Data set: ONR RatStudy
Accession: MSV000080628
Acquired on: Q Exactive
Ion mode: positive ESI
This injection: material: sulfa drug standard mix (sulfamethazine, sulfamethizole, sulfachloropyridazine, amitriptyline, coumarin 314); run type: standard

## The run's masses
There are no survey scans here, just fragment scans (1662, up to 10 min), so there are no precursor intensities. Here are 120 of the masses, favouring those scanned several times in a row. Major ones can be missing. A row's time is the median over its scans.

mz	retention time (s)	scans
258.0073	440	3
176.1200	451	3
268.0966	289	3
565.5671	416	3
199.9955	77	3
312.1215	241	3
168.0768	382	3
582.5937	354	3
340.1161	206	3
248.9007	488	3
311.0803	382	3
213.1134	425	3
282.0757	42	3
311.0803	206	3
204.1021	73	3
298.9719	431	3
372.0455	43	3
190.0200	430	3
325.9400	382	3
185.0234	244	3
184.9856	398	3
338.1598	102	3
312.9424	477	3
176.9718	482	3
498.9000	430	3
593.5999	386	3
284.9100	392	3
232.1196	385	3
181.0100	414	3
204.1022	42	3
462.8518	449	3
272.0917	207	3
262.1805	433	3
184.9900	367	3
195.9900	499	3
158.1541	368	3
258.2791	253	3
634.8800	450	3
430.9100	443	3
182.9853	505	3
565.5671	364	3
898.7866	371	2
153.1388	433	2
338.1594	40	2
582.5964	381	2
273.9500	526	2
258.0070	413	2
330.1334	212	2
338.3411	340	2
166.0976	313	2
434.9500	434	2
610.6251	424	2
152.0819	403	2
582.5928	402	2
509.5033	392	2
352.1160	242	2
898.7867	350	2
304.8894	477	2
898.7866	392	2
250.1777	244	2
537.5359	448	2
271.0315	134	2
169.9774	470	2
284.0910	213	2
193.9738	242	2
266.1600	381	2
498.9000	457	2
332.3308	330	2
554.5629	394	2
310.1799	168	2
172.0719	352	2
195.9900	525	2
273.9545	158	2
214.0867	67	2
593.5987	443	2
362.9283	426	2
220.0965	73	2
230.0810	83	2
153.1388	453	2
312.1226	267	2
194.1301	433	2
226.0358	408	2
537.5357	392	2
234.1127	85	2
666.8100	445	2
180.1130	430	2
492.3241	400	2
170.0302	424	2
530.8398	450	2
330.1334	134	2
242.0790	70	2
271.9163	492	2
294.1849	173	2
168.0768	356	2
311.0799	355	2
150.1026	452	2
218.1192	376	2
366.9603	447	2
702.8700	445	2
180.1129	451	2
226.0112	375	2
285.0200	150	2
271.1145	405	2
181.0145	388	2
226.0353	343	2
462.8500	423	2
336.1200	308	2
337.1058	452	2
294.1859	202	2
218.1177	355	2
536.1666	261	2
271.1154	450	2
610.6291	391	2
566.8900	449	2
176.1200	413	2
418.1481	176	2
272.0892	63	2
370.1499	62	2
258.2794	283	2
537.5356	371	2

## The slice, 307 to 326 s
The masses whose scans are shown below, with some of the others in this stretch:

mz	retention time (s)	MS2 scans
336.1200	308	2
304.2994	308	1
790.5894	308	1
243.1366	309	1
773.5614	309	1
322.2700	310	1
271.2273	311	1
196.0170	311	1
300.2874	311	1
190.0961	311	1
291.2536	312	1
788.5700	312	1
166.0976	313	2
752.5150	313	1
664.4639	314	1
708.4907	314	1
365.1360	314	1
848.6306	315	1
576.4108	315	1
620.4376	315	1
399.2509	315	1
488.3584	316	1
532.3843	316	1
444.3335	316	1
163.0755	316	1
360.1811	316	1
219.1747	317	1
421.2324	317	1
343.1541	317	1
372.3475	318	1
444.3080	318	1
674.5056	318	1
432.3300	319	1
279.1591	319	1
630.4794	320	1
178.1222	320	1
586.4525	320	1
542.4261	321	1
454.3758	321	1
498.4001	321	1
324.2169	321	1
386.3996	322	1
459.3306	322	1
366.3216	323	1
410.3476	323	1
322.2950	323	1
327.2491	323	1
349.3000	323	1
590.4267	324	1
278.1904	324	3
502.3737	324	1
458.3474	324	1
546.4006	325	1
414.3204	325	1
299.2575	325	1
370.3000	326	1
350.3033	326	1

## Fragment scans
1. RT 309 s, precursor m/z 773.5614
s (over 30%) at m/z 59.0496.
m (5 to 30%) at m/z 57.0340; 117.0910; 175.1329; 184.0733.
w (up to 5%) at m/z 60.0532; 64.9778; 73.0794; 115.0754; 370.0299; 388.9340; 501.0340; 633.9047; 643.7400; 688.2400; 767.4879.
[M+H]+ of C39H80O14, probably CC(O)COC(C)COC(C)COC(C)COC(C)COC(C)COC(C)COC(C)COC(C)COC(C)COC(C)COC(C)COC(C)CO. Likely class: Organooxygen compounds.
Candidates for C39H80O14 [M+H]+, with the chance of each: CC(O)COC(C)COC(C)COC(C)COC(C)COC(C)COC(C)COC(C)COC(C)COC(C)COC(C)COC(C)COC(C)CO (0.75) | something else (0.25)
Peaks: 175.1329 C9H19O3+ | 117.0910 C6H13O2+ | 59.0496 C3H7O+ | 57.0340 C3H5O+

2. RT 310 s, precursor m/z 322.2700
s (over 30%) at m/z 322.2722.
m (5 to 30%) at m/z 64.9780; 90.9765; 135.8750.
The ion is C18H37NNaO2+. Another ion of the same compound would help confirm this.

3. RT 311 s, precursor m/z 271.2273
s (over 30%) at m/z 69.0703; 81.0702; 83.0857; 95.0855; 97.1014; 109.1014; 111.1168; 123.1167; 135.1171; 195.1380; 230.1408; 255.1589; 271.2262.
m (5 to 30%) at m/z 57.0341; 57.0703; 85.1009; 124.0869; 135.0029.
Tentative composition C16H31O3+.
Peaks: 271.2262 C16H31O3+ (precursor) | 135.1171 C10H15+ | 123.1167 C9H15+ | 111.1168 C8H15+ | 109.1014 C8H13+ | 97.1014 C7H13+ | 95.0855 C7H11+ | 85.1009 C6H13+ | 83.0857 C6H11+ | 81.0702 C6H9+ | 69.0703 C5H9+ | 57.0703 C4H9+ | 57.0341 C3H5O+

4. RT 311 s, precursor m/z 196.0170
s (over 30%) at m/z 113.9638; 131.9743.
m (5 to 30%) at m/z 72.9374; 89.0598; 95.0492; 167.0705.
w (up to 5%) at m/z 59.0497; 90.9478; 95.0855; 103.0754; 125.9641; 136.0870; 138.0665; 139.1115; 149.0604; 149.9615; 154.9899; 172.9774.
Reads as iron adduct ion (FeC6H10N3O+).

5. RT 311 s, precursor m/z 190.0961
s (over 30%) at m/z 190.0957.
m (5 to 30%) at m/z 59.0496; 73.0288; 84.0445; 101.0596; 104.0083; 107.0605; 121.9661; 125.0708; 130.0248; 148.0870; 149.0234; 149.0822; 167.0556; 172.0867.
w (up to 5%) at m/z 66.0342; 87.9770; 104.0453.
Tentative composition C10H12N3O+. A better scan would help confirm this.
Peaks: 190.0957 C10H12N3O+ (precursor) | 172.0867 C10H10N3+ | 148.0870 C8H10N3+ | 125.0708 C6H9N2O+ | 107.0605 C6H7N2+ | 84.0445 C4H6NO+ | 66.0342 C4H4N+ | 59.0496 C3H7O+

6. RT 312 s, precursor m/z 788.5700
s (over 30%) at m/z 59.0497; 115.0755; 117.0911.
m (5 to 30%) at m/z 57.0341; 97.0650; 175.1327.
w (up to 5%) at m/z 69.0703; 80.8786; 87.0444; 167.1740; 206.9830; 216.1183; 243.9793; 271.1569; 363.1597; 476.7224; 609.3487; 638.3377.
Tentative composition C39H82NO14+.
Peaks: 175.1327 C9H19O3+ | 117.0911 C6H13O2+ | 115.0755 C6H11O2+ | 97.0650 C6H9O+ | 59.0497 C3H7O+ | 57.0341 C3H5O+

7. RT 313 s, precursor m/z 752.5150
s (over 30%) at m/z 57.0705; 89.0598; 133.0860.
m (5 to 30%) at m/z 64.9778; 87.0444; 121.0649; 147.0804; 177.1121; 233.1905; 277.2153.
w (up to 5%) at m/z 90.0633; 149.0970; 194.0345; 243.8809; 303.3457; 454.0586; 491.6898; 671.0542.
[M+NH4]+ of C38H70O13, probably CC(C)(C)CC(C)(C)c1ccc(OCCOCCOCCOCCOCCOCCOCCOCCOCCOCCOCCOCCO)cc1. Likely class: Benzene and substituted derivatives.
Candidates for C38H70O13 [M+NH4]+, with the chance of each: CC(C)(C)CC(C)(C)c1ccc(OCCOCCOCCOCCOCCOCCOCCOCCOCCOCCOCCOCCO)cc1 (0.74) | CCCCCCCCc1ccc(OCCOCCOCCOCCOCCOCCOCCOCCOCCOCCOCCOCCO)cc1 (0.04) | something else (0.22)
Peaks: 277.2153 C18H29O2+ (piece *CCOCCOc1ccc(C(C)(C)CC(C)(C)C)cc1) | 233.1905 C16H25O+ (piece *CCOc1ccc(C(C)(C)CC(C)(C)C)cc1) | 177.1121 C8H17O4+ (piece *CCOCCOCCOCCO) | 149.0970 C10H13O+ | 147.0804 C10H11O+ | 133.0860 C6H13O3+ (piece *CCOCCOCCO) | 121.0649 C8H9O+ | 89.0598 C4H9O2+ (piece *CCOCCO) | 87.0444 C4H7O2+ | 57.0705 C4H9+ (piece *C(C)(C)C)

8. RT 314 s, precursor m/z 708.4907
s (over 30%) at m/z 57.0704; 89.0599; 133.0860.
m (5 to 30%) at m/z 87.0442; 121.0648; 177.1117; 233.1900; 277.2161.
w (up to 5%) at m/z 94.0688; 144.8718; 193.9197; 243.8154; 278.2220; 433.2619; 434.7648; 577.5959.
[M+NH4]+ of C36H66O12, probably Octoxynol-11, CC(C)(C)CC(C)(C)c1ccc(OCCOCCOCCOCCOCCOCCOCCOCCOCCOCCOCCO)cc1. Likely class: Benzene and substituted derivatives.
Candidates for C36H66O12 [M+NH4]+, with the chance of each: Octoxynol-11, CC(C)(C)CC(C)(C)c1ccc(OCCOCCOCCOCCOCCOCCOCCOCCOCCOCCOCCO)cc1 (0.74) | CCCCCCCCc1ccc(OCCOCCOCCOCCOCCOCCOCCOCCOCCOCCOCCO)cc1 (0.03) | something else (0.23)
Peaks: 277.2161 C18H29O2+ (piece *CCOCCOc1ccc(C(C)(C)CC(C)(C)C)cc1) | 233.1900 C16H25O+ (piece *CCOc1ccc(C(C)(C)CC(C)(C)C)cc1) | 177.1117 C8H17O4+ (piece *CCOCCOCCOCCO) | 133.0860 C6H13O3+ (piece *CCOCCOCCO) | 121.0648 C8H9O+ | 89.0599 C4H9O2+ (piece *CCOCCO) | 87.0442 C4H7O2+ | 57.0704 C4H9+ (piece *C(C)(C)C)

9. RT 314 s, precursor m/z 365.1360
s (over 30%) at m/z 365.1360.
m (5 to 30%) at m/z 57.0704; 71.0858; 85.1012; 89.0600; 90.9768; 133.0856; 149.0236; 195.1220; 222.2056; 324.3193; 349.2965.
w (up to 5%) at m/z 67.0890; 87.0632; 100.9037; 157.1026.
Tentatively Di(propylene glycol) dibenzoate, CC(COCC(C)OC(=O)c1ccccc1)OC(=O)c1ccccc1 (C20H22O5, [M+Na]+). Likely class: Benzene and substituted derivatives. Another ion of the same compound would help confirm this.
Peaks: 365.1360 C20H22NaO5+ (precursor) | 157.1026 C12H13+ | 149.0236 C8H5O3+ | 85.1012 C6H13+ | 71.0858 C5H11+ | 57.0704 C4H9+

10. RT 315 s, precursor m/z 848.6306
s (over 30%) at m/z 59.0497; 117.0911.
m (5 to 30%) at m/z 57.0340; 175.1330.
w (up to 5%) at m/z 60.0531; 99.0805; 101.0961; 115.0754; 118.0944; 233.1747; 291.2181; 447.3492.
[M+NH4]+ of C42H86O15, probably CC(O)COC(C)COC(C)COC(C)COC(C)COC(C)COC(C)COC(C)COC(C)COC(C)COC(C)COC(C)COC(C)COC(C)CO. Likely class: Organooxygen compounds.
Candidates for C42H86O15 [M+NH4]+, with the chance of each: CC(O)COC(C)COC(C)COC(C)COC(C)COC(C)COC(C)COC(C)COC(C)COC(C)COC(C)COC(C)COC(C)COC(C)CO (0.80) | something else (0.20)
Peaks: 175.1330 C9H19O3+ | 117.0911 C6H13O2+ | 115.0754 C6H11O2+ | 59.0497 C3H7O+ | 57.0340 C3H5O+

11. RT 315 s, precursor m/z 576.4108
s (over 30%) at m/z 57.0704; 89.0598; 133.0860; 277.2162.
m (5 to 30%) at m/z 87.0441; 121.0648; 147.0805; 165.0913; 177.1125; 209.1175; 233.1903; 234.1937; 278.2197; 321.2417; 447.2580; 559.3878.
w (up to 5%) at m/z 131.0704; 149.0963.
Tentatively Anapoe-X-114, CC(C)(C)CC(C)(C)c1ccc(OCCOCCOCCOCCOCCOCCOCCOCCO)cc1 (C30H54O9, [M+NH4]+).
Candidates for C30H54O9 [M+NH4]+, with the chance of each: Anapoe-X-114, CC(C)(C)CC(C)(C)c1ccc(OCCOCCOCCOCCOCCOCCOCCOCCO)cc1 (0.53) | CCCCCCCCc1ccc(OCCOCCOCCOCCOCCOCCOCCOCCO)cc1 (0.11) | something else (0.36)
Peaks: 559.3878 C30H55O9+ | 447.2580 C22H39O9+ | 277.2162 C18H29O2+ | 233.1903 C16H25O+ | 209.1175 C12H17O3+ | 177.1125 C8H17O4+ | 165.0913 C10H13O2+ | 149.0963 C10H13O+ | 147.0805 C10H11O+ | 133.0860 C6H13O3+ | 131.0704 C6H11O3+ | 121.0648 C8H9O+ | 89.0598 C4H9O2+ | 87.0441 C4H7O2+ | 57.0704 C4H9+

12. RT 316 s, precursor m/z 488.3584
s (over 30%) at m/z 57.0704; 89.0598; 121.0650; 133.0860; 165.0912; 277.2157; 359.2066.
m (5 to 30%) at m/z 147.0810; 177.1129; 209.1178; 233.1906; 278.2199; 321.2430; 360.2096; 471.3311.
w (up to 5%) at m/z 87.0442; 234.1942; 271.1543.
[M+NH4]+ of C26H46O7, probably CC(C)(C)CC(C)(C)c1ccc(OCCOCCOCCOCCOCCOCCO)cc1. Likely class: Benzene and substituted derivatives.
Candidates for C26H46O7 [M+NH4]+, with the chance of each: CC(C)(C)CC(C)(C)c1ccc(OCCOCCOCCOCCOCCOCCO)cc1 (0.78) | something else (0.22)
Peaks: 471.3311 C26H47O7+ | 359.2066 C18H31O7+ (piece *c1ccc(OCCOCCOCCOCCOCCOCCO)cc1) | 233.1906 C16H25O+ (piece *CCOc1ccc(C(C)(C)CC(C)(C)C)cc1) | 209.1178 C12H17O3+ | 165.0912 C10H13O2+ | 147.0810 C10H11O+ | 121.0650 C8H9O+ | 57.0704 C4H9+ (piece *C(C)(C)C)

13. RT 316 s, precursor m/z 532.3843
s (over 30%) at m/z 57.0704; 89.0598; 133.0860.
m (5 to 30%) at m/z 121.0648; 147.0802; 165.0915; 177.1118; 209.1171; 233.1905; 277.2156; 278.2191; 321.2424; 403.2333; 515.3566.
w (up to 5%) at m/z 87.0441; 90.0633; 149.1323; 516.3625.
[M+NH4]+ of C28H50O8, probably CC(C)(C)CC(C)(C)c1ccc(OCCOCCOCCOCCOCCOCCOCCO)cc1. Likely class: Benzene and substituted derivatives.
Candidates for C28H50O8 [M+NH4]+, with the chance of each: CC(C)(C)CC(C)(C)c1ccc(OCCOCCOCCOCCOCCOCCOCCO)cc1 (0.77) | something else (0.23)
Peaks: 515.3566 C28H51O8+ | 403.2333 C20H35O8+ (piece *c1ccc(OCCOCCOCCOCCOCCOCCOCCO)cc1) | 277.2156 C18H29O2+ (piece *CCOCCOc1ccc(C(C)(C)CC(C)(C)C)cc1) | 233.1905 C16H25O+ (piece *CCOc1ccc(C(C)(C)CC(C)(C)C)cc1) | 209.1171 C12H17O3+ | 165.0915 C10H13O2+ | 147.0802 C10H11O+ | 121.0648 C8H9O+ | 87.0441 C4H7O2+ | 57.0704 C4H9+ (piece *C(C)(C)C)

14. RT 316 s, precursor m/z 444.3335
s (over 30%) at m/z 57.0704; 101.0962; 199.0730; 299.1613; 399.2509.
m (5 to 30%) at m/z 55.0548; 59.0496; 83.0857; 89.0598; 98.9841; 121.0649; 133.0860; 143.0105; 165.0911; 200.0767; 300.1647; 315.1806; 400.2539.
Low-mass fragments fit 89.0598 C4H9O2+, 83.0857 C6H11+, 59.0496 C3H7O+, 57.0704 C4H9+, 55.0548 C4H7+. Possible markers: 89.0598 (polyethylene glycol unit). No confident formula. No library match.

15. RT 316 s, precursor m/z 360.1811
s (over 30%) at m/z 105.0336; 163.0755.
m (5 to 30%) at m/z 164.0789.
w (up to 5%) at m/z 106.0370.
Comes out with scan 9, and together they fit one molecule, C20H22O5, as [M+Na]+ there and [M+NH4]+ here. Tentatively Di(propylene glycol) dibenzoate, CC(COCC(C)OC(=O)c1ccccc1)OC(=O)c1ccccc1 (C20H22O5, [M+NH4]+). Likely class: Benzene and substituted derivatives.
Candidates for C20H22O5 [M+NH4]+, with the chance of each: Di(propylene glycol) dibenzoate, CC(COCC(C)OC(=O)c1ccccc1)OC(=O)c1ccccc1 (0.63) | 2-(2-benzoyloxypropoxy)propyl benzoate, CC(COC(=O)c1ccccc1)OCC(C)OC(=O)c1ccccc1 (0.14) | 2-(1-benzoyloxypropan-2-yloxy)propyl benzoate, CC(COC(=O)c1ccccc1)OC(C)COC(=O)c1ccccc1 (0.06) | 3-(3-benzoyloxypropoxy)propyl benzoate, O=C(OCCCOCCCOC(=O)c1ccccc1)c1ccccc1 (0.04) | something else (0.13)
Peaks: 163.0755 C10H11O2+ | 105.0336 C7H5O+

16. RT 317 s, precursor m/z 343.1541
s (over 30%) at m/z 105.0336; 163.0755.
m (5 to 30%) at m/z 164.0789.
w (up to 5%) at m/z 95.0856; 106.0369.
Comes out with scan 9, and the two masses fit one molecule, C20H22O5, as [M+Na]+ there and [M+H]+ here. Tentatively Di(propylene glycol) dibenzoate, CC(COCC(C)OC(=O)c1ccccc1)OC(=O)c1ccccc1 (C20H22O5, [M+H]+). Likely class: Benzene and substituted derivatives.
Candidates for C20H22O5 [M+H]+, with the chance of each: Di(propylene glycol) dibenzoate, CC(COCC(C)OC(=O)c1ccccc1)OC(=O)c1ccccc1 (0.61) | 2-(2-benzoyloxypropoxy)propyl benzoate, CC(COC(=O)c1ccccc1)OCC(C)OC(=O)c1ccccc1 (0.11) | 3-(3-benzoyloxypropoxy)propyl benzoate, O=C(OCCCOCCCOC(=O)c1ccccc1)c1ccccc1 (0.10) | 2-(1-benzoyloxypropan-2-yloxy)propyl benzoate, CC(COC(=O)c1ccccc1)OC(C)COC(=O)c1ccccc1 (0.09) | something else (0.09)
Peaks: 163.0755 C10H11O2+ | 105.0336 C7H5O+

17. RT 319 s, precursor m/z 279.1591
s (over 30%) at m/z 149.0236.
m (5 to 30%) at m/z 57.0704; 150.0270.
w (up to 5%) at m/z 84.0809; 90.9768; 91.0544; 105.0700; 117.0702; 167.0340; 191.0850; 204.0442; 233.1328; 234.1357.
Ion C16H23O4+, likely [M+H]+ of C16H22O4; structure open. Likely class: Benzene and substituted derivatives.
Peaks: 149.0236 C8H5O3+ | 57.0704 C4H9+

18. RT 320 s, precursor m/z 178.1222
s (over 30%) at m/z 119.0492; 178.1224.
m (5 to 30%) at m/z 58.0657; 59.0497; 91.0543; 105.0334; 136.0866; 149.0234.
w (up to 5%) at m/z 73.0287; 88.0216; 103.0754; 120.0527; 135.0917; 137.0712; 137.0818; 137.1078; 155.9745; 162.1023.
Tentatively trimethyl(phenacyl)azanium, C[N+](C)(C)CC(=O)c1ccccc1 (C11H16NO, [M]+).
Candidates for C11H16NO [M]+, with the chance of each: trimethyl(phenacyl)azanium, C[N+](C)(C)CC(=O)c1ccccc1 (0.56) | something else (0.44)
Peaks: 178.1224 C11H16NO+ (precursor) | 119.0492 C8H7O+ | 105.0334 C7H5O+ | 91.0543 C7H7+ | 59.0497 C3H7O+ | 58.0657 C3H8N+

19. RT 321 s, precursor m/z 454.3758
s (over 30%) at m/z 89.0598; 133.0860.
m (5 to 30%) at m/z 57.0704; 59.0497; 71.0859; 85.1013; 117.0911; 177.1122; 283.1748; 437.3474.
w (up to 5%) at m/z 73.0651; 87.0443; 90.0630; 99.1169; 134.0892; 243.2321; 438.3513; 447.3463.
Tentatively CCCCCCCCCCCOCCOCCOCCOCCOCCOCCO or a related isomer (C23H48O7, [M+NH4]+). Likely class: Organooxygen compounds.
Peaks: 437.3474 C23H49O7+ | 283.1748 C12H27O7+ | 243.2321 C15H31O2+ | 177.1122 C8H17O4+ | 133.0860 C6H13O3+ | 117.0911 C6H13O2+ | 89.0598 C4H9O2+ | 85.1013 C6H13+ | 71.0859 C5H11+ | 59.0497 C3H7O+ | 57.0704 C4H9+

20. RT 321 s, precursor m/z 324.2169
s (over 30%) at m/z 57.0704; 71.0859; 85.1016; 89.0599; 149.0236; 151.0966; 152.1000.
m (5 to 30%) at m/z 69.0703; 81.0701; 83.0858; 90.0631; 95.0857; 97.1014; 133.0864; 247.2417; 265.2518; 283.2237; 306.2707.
Low-mass fragments fit 97.1014 C7H13+, 95.0857 C7H11+, 89.0599 C4H9O2+, 85.1016 C6H13+, 83.0858 C6H11+, 81.0701 C6H9+, 71.0859 C5H11+, 69.0703 C5H9+, 57.0704 C4H9+. Possible markers: 89.0599 (polyethylene glycol unit). Formula candidates: C18H30NO4+ 0.28. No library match.

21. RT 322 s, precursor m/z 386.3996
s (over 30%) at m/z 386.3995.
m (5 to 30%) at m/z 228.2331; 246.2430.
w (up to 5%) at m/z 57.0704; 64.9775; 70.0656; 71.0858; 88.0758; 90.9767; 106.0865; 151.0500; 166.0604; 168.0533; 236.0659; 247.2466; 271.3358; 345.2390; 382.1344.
Tentative composition C24H52NO2+.
Candidates, with the chance of each: didecyl-bis(2-hydroxyethyl)azanium, CCCCCCCCCC[N+](CCO)(CCO)CCCCCCCCCC as [M]+ (0.24) | Bis-(2-decyloxy-ethyl)-amine, CCCCCCCCCCOCCNCCOCCCCCCCCCC as [M+H]+ (0.04) | something else (0.72)
Peaks: 386.3995 C24H52NO2+ (precursor) | 246.2430 C14H32NO2+ | 228.2331 C14H30NO+ | 106.0865 C4H12NO2+ | 88.0758 C4H10NO+ | 71.0858 C5H11+ | 70.0656 C4H8N+ | 57.0704 C4H9+

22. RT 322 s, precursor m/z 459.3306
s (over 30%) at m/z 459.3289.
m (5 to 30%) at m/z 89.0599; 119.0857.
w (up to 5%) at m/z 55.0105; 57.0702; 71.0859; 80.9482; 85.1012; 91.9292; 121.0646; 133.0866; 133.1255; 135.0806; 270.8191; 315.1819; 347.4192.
Comes out with scan 19, and the two masses fit one molecule, C23H48O7, as [M+NH4]+ there and [M+Na]+ here. Tentatively CCCCCCCCCCCOCCOCCOCCOCCOCCOCCO or a related isomer (C23H48O7, [M+Na]+). Likely class: Organooxygen compounds. Another ion of the same compound would help confirm this.
Peaks: 459.3289 C23H48NaO7+ (precursor) | 135.0806 C9H11O+ | 133.0866 C6H13O3+ | 121.0646 C8H9O+ | 119.0857 C9H11+ | 89.0599 C4H9O2+ | 85.1012 C6H13+ | 71.0859 C5H11+ | 57.0702 C4H9+

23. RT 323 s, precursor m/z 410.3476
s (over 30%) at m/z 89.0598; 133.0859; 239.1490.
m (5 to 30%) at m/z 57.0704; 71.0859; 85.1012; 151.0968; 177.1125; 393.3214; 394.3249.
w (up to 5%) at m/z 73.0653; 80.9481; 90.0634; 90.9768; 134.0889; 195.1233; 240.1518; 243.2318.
Tentatively 2-[2-[2-[2-(2-undecoxyethoxy)ethoxy]ethoxy]ethoxy]ethanol, CCCCCCCCCCCOCCOCCOCCOCCOCCO or a related isomer (C21H44O6, [M+NH4]+). Likely class: Organooxygen compounds.
Peaks: 393.3214 C21H45O6+ | 239.1490 C10H23O6+ | 151.0968 C6H15O4+ | 85.1012 C6H13+ | 71.0859 C5H11+ | 57.0704 C4H9+

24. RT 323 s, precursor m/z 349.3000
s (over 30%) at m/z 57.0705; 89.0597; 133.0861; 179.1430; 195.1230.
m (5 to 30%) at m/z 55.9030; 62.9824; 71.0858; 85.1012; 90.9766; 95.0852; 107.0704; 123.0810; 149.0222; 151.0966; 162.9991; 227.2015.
Low-mass fragments fit 107.0704 C4H11O3+, 89.0597 C4H9O2+, 85.1012 C6H13+, 71.0858 C5H11+, 57.0705 C4H9+. Possible markers: 89.0597 (polyethylene glycol unit). No confident formula. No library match.

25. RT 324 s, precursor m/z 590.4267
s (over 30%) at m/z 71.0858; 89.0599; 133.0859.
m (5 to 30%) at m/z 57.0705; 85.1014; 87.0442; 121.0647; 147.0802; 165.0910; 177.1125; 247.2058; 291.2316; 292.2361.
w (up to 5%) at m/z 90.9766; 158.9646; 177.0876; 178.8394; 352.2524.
Tentatively CCCCCCCCCc1ccc(OCCOCCOCCOCCOCCOCCOCCOCCO)cc1 or a related isomer (C31H56O9, [M+NH4]+). Likely class: Phenol ethers.
Candidates for C31H56O9 [M+NH4]+, with the chance of each: CCCCCCCCCc1ccc(OCCOCCOCCOCCOCCOCCOCCOCCO)cc1 (0.42) | CCCCCCC(C)(C)c1ccc(OCCOCCOCCOCCOCCOCCOCCOCCO)cc1 (0.07) | CCC(C)CCC(CC)c1ccc(OCCOCCOCCOCCOCCOCCOCCOCCO)cc1 (0.03) | something else (0.48)
Peaks: 291.2316 C19H31O2+ | 247.2058 C17H27O+ | 165.0910 C10H13O2+ | 147.0802 C10H11O+ | 121.0647 C8H9O+ | 87.0442 C4H7O2+ | 85.1014 C6H13+ | 71.0858 C5H11+ | 57.0705 C4H9+

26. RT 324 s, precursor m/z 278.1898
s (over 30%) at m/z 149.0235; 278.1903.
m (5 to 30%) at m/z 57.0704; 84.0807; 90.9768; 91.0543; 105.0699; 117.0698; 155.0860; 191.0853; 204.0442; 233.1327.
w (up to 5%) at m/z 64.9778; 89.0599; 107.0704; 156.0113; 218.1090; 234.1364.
The ion is C20H24N+.

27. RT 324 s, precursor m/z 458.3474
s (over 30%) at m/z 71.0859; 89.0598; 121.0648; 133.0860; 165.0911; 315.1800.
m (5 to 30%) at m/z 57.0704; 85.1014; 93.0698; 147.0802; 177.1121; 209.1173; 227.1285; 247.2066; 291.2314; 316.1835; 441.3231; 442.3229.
Ion C25H48NO6+, likely [M+NH4]+ of C25H44O6; structure open. Likely class: Benzene and substituted derivatives.
Candidates for C25H44O6 [M+NH4]+, with the chance of each: CCCCCCC(C)(C)c1ccc(OCCOCCOCCOCCOCCO)cc1 (0.28) | CCCCCCCCCc1ccc(OCCOCCOCCOCCOCCO)cc1 (0.14) | something else (0.58)
Peaks: 441.3231 C25H45O6+ | 315.1800 C16H27O6+ | 247.2066 C17H27O+ | 227.1285 C12H19O4+ | 209.1173 C12H17O3+ | 165.0911 C10H13O2+ | 147.0802 C10H11O+ | 121.0648 C8H9O+ | 93.0698 C7H9+ | 85.1014 C6H13+ | 71.0859 C5H11+ | 57.0704 C4H9+

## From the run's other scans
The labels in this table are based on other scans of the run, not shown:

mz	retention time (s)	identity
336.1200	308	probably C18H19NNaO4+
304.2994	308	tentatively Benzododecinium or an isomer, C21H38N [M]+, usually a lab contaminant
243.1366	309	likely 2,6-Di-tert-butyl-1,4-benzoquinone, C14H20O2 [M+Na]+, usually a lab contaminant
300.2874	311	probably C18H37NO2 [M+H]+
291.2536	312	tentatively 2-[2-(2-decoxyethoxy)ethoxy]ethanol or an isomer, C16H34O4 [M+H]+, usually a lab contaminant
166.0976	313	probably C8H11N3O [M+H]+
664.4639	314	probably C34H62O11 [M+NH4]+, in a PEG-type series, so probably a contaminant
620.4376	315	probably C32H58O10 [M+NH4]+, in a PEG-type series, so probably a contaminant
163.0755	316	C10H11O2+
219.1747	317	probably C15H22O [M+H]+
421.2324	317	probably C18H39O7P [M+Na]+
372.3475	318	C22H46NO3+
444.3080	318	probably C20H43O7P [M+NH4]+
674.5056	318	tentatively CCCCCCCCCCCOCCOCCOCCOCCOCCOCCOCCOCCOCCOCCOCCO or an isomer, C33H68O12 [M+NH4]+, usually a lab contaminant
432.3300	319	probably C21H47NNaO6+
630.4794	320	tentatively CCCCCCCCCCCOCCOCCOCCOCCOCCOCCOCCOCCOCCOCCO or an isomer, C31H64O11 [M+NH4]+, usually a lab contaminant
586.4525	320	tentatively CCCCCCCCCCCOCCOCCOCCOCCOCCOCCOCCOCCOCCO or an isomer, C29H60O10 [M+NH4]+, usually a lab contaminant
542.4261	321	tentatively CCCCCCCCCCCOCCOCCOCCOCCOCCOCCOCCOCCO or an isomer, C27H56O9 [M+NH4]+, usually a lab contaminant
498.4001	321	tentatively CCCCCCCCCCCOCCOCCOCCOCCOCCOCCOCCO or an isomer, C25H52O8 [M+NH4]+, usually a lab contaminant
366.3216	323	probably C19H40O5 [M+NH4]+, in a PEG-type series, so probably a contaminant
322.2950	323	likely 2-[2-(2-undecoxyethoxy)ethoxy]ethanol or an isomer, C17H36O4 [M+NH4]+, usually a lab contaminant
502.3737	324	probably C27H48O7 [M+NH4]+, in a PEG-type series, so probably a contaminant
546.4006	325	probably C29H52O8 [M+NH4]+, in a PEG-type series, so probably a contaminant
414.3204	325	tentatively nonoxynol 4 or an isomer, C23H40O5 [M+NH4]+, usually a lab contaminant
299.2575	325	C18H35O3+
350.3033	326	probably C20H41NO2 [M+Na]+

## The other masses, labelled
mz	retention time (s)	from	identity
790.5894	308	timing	probably [M+NH4]+ of the molecule that gives 773.5614 (C39H80O14), usually a lab contaminant
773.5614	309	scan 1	likely CC(O)COC(C)COC(C)COC(C)COC(C)COC(C)COC(C)COC(C)COC(C)COC(C)COC(C)COC(C)COC(C)CO, C39H80O14 [M+H]+, usually a lab contaminant
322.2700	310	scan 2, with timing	probably [M+Na]+ of the molecule that gives 300.2874 (C18H37NO2)
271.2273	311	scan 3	tentatively C16H31O3+
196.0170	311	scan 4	probably an iron adduct ion
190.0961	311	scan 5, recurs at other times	tentatively C10H12N3O+ (perhaps background, or a peak's tail)
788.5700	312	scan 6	tentatively C39H82NO14+
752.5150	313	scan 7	likely CC(C)(C)CC(C)(C)c1ccc(OCCOCCOCCOCCOCCOCCOCCOCCOCCOCCOCCOCCO)cc1, C38H70O13 [M+NH4]+, usually a lab contaminant
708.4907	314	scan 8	likely Octoxynol-11, C36H66O12 [M+NH4]+, usually a lab contaminant
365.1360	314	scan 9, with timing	probably [M+Na]+ of the molecule that gives 343.1541 (tentatively Di(propylene glycol) dibenzoate), usually a lab contaminant
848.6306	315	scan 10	likely CC(O)COC(C)COC(C)COC(C)COC(C)COC(C)COC(C)COC(C)COC(C)COC(C)COC(C)COC(C)COC(C)COC(C)CO, C42H86O15 [M+NH4]+, usually a lab contaminant
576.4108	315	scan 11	tentatively Anapoe-X-114, C30H54O9 [M+NH4]+, usually a lab contaminant
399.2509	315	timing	probably [M+H]+ of the molecule that gives 421.2324 (C18H39O7P)
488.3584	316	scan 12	likely CC(C)(C)CC(C)(C)c1ccc(OCCOCCOCCOCCOCCOCCO)cc1, C26H46O7 [M+NH4]+, usually a lab contaminant
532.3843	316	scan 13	likely CC(C)(C)CC(C)(C)c1ccc(OCCOCCOCCOCCOCCOCCOCCO)cc1, C28H50O8 [M+NH4]+, usually a lab contaminant
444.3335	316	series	probably a PEG-type polymer or detergent, in a series with steps of C2H4O
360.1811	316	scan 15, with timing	probably [M+NH4]+ of the molecule that gives 343.1541 (tentatively Di(propylene glycol) dibenzoate), usually a lab contaminant
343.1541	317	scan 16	tentatively Di(propylene glycol) dibenzoate, C20H22O5 [M+H]+, usually a lab contaminant
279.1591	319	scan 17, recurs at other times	probably C16H22O4 [M+H]+ (perhaps background, or a peak's tail)
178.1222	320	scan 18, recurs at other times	tentatively trimethyl(phenacyl)azanium, C11H16NO [M]+ (perhaps background, or a peak's tail)
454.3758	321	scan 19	tentatively CCCCCCCCCCCOCCOCCOCCOCCOCCOCCO or an isomer, C23H48O7 [M+NH4]+, usually a lab contaminant
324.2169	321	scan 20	unknown
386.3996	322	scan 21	tentatively C24H52NO2+
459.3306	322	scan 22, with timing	probably [M+Na]+ of the molecule that gives 454.3758 (tentatively CCCCCCCCCCCOCCOCCOCCOCCOCCOCCO or an isomer), usually a lab contaminant
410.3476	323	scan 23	tentatively 2-[2-[2-[2-(2-undecoxyethoxy)ethoxy]ethoxy]ethoxy]ethanol or an isomer, C21H44O6 [M+NH4]+, usually a lab contaminant
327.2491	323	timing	probably [M+Na]+ of the molecule that gives 322.2950 (likely 2-[2-(2-undecoxyethoxy)ethoxy]ethanol or an isomer), usually a lab contaminant
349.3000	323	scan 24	unknown
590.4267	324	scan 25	tentatively CCCCCCCCCc1ccc(OCCOCCOCCOCCOCCOCCOCCOCCO)cc1 or an isomer, C31H56O9 [M+NH4]+, usually a lab contaminant
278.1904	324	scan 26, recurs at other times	probably C20H24N+ (perhaps background, or a peak's tail)
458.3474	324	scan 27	probably C25H44O6 [M+NH4]+, in a PEG-type series, so probably a contaminant
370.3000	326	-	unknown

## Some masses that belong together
- At 309 s, 2 masses probably come from one molecule, likely CC(O)COC(C)COC(C)COC(C)COC(C)COC(C)COC(C)COC(C)COC(C)COC(C)COC(C)COC(C)COC(C)CO (C39H80O14), usually a lab contaminant: 773.5614 [M+H]+ and 790.5894 [M+NH4]+.
- At 311 s, 2 masses probably come from one molecule, C18H37NO2: 300.2874 [M+H]+ and 322.2700 [M+Na]+.
- At 317 s, 2 masses probably come from one molecule, C18H39O7P: 421.2324 [M+Na]+ and 399.2509 [M+H]+.
- At 317 s, 3 masses probably come from one molecule, tentatively Di(propylene glycol) dibenzoate (C20H22O5), usually a lab contaminant: 343.1541 [M+H]+, 365.1360 [M+Na]+ and 360.1811 [M+NH4]+.
- At 321 s, 2 masses probably come from one molecule, tentatively CCCCCCCCCCCOCCOCCOCCOCCOCCOCCO or an isomer (C23H48O7), usually a lab contaminant: 454.3758 [M+NH4]+ and 459.3306 [M+Na]+.
- At 323 s, 2 masses probably come from one molecule, likely 2-[2-(2-undecoxyethoxy)ethoxy]ethanol or an isomer (C17H36O4), usually a lab contaminant: 322.2950 [M+NH4]+ and 327.2491 [M+Na]+.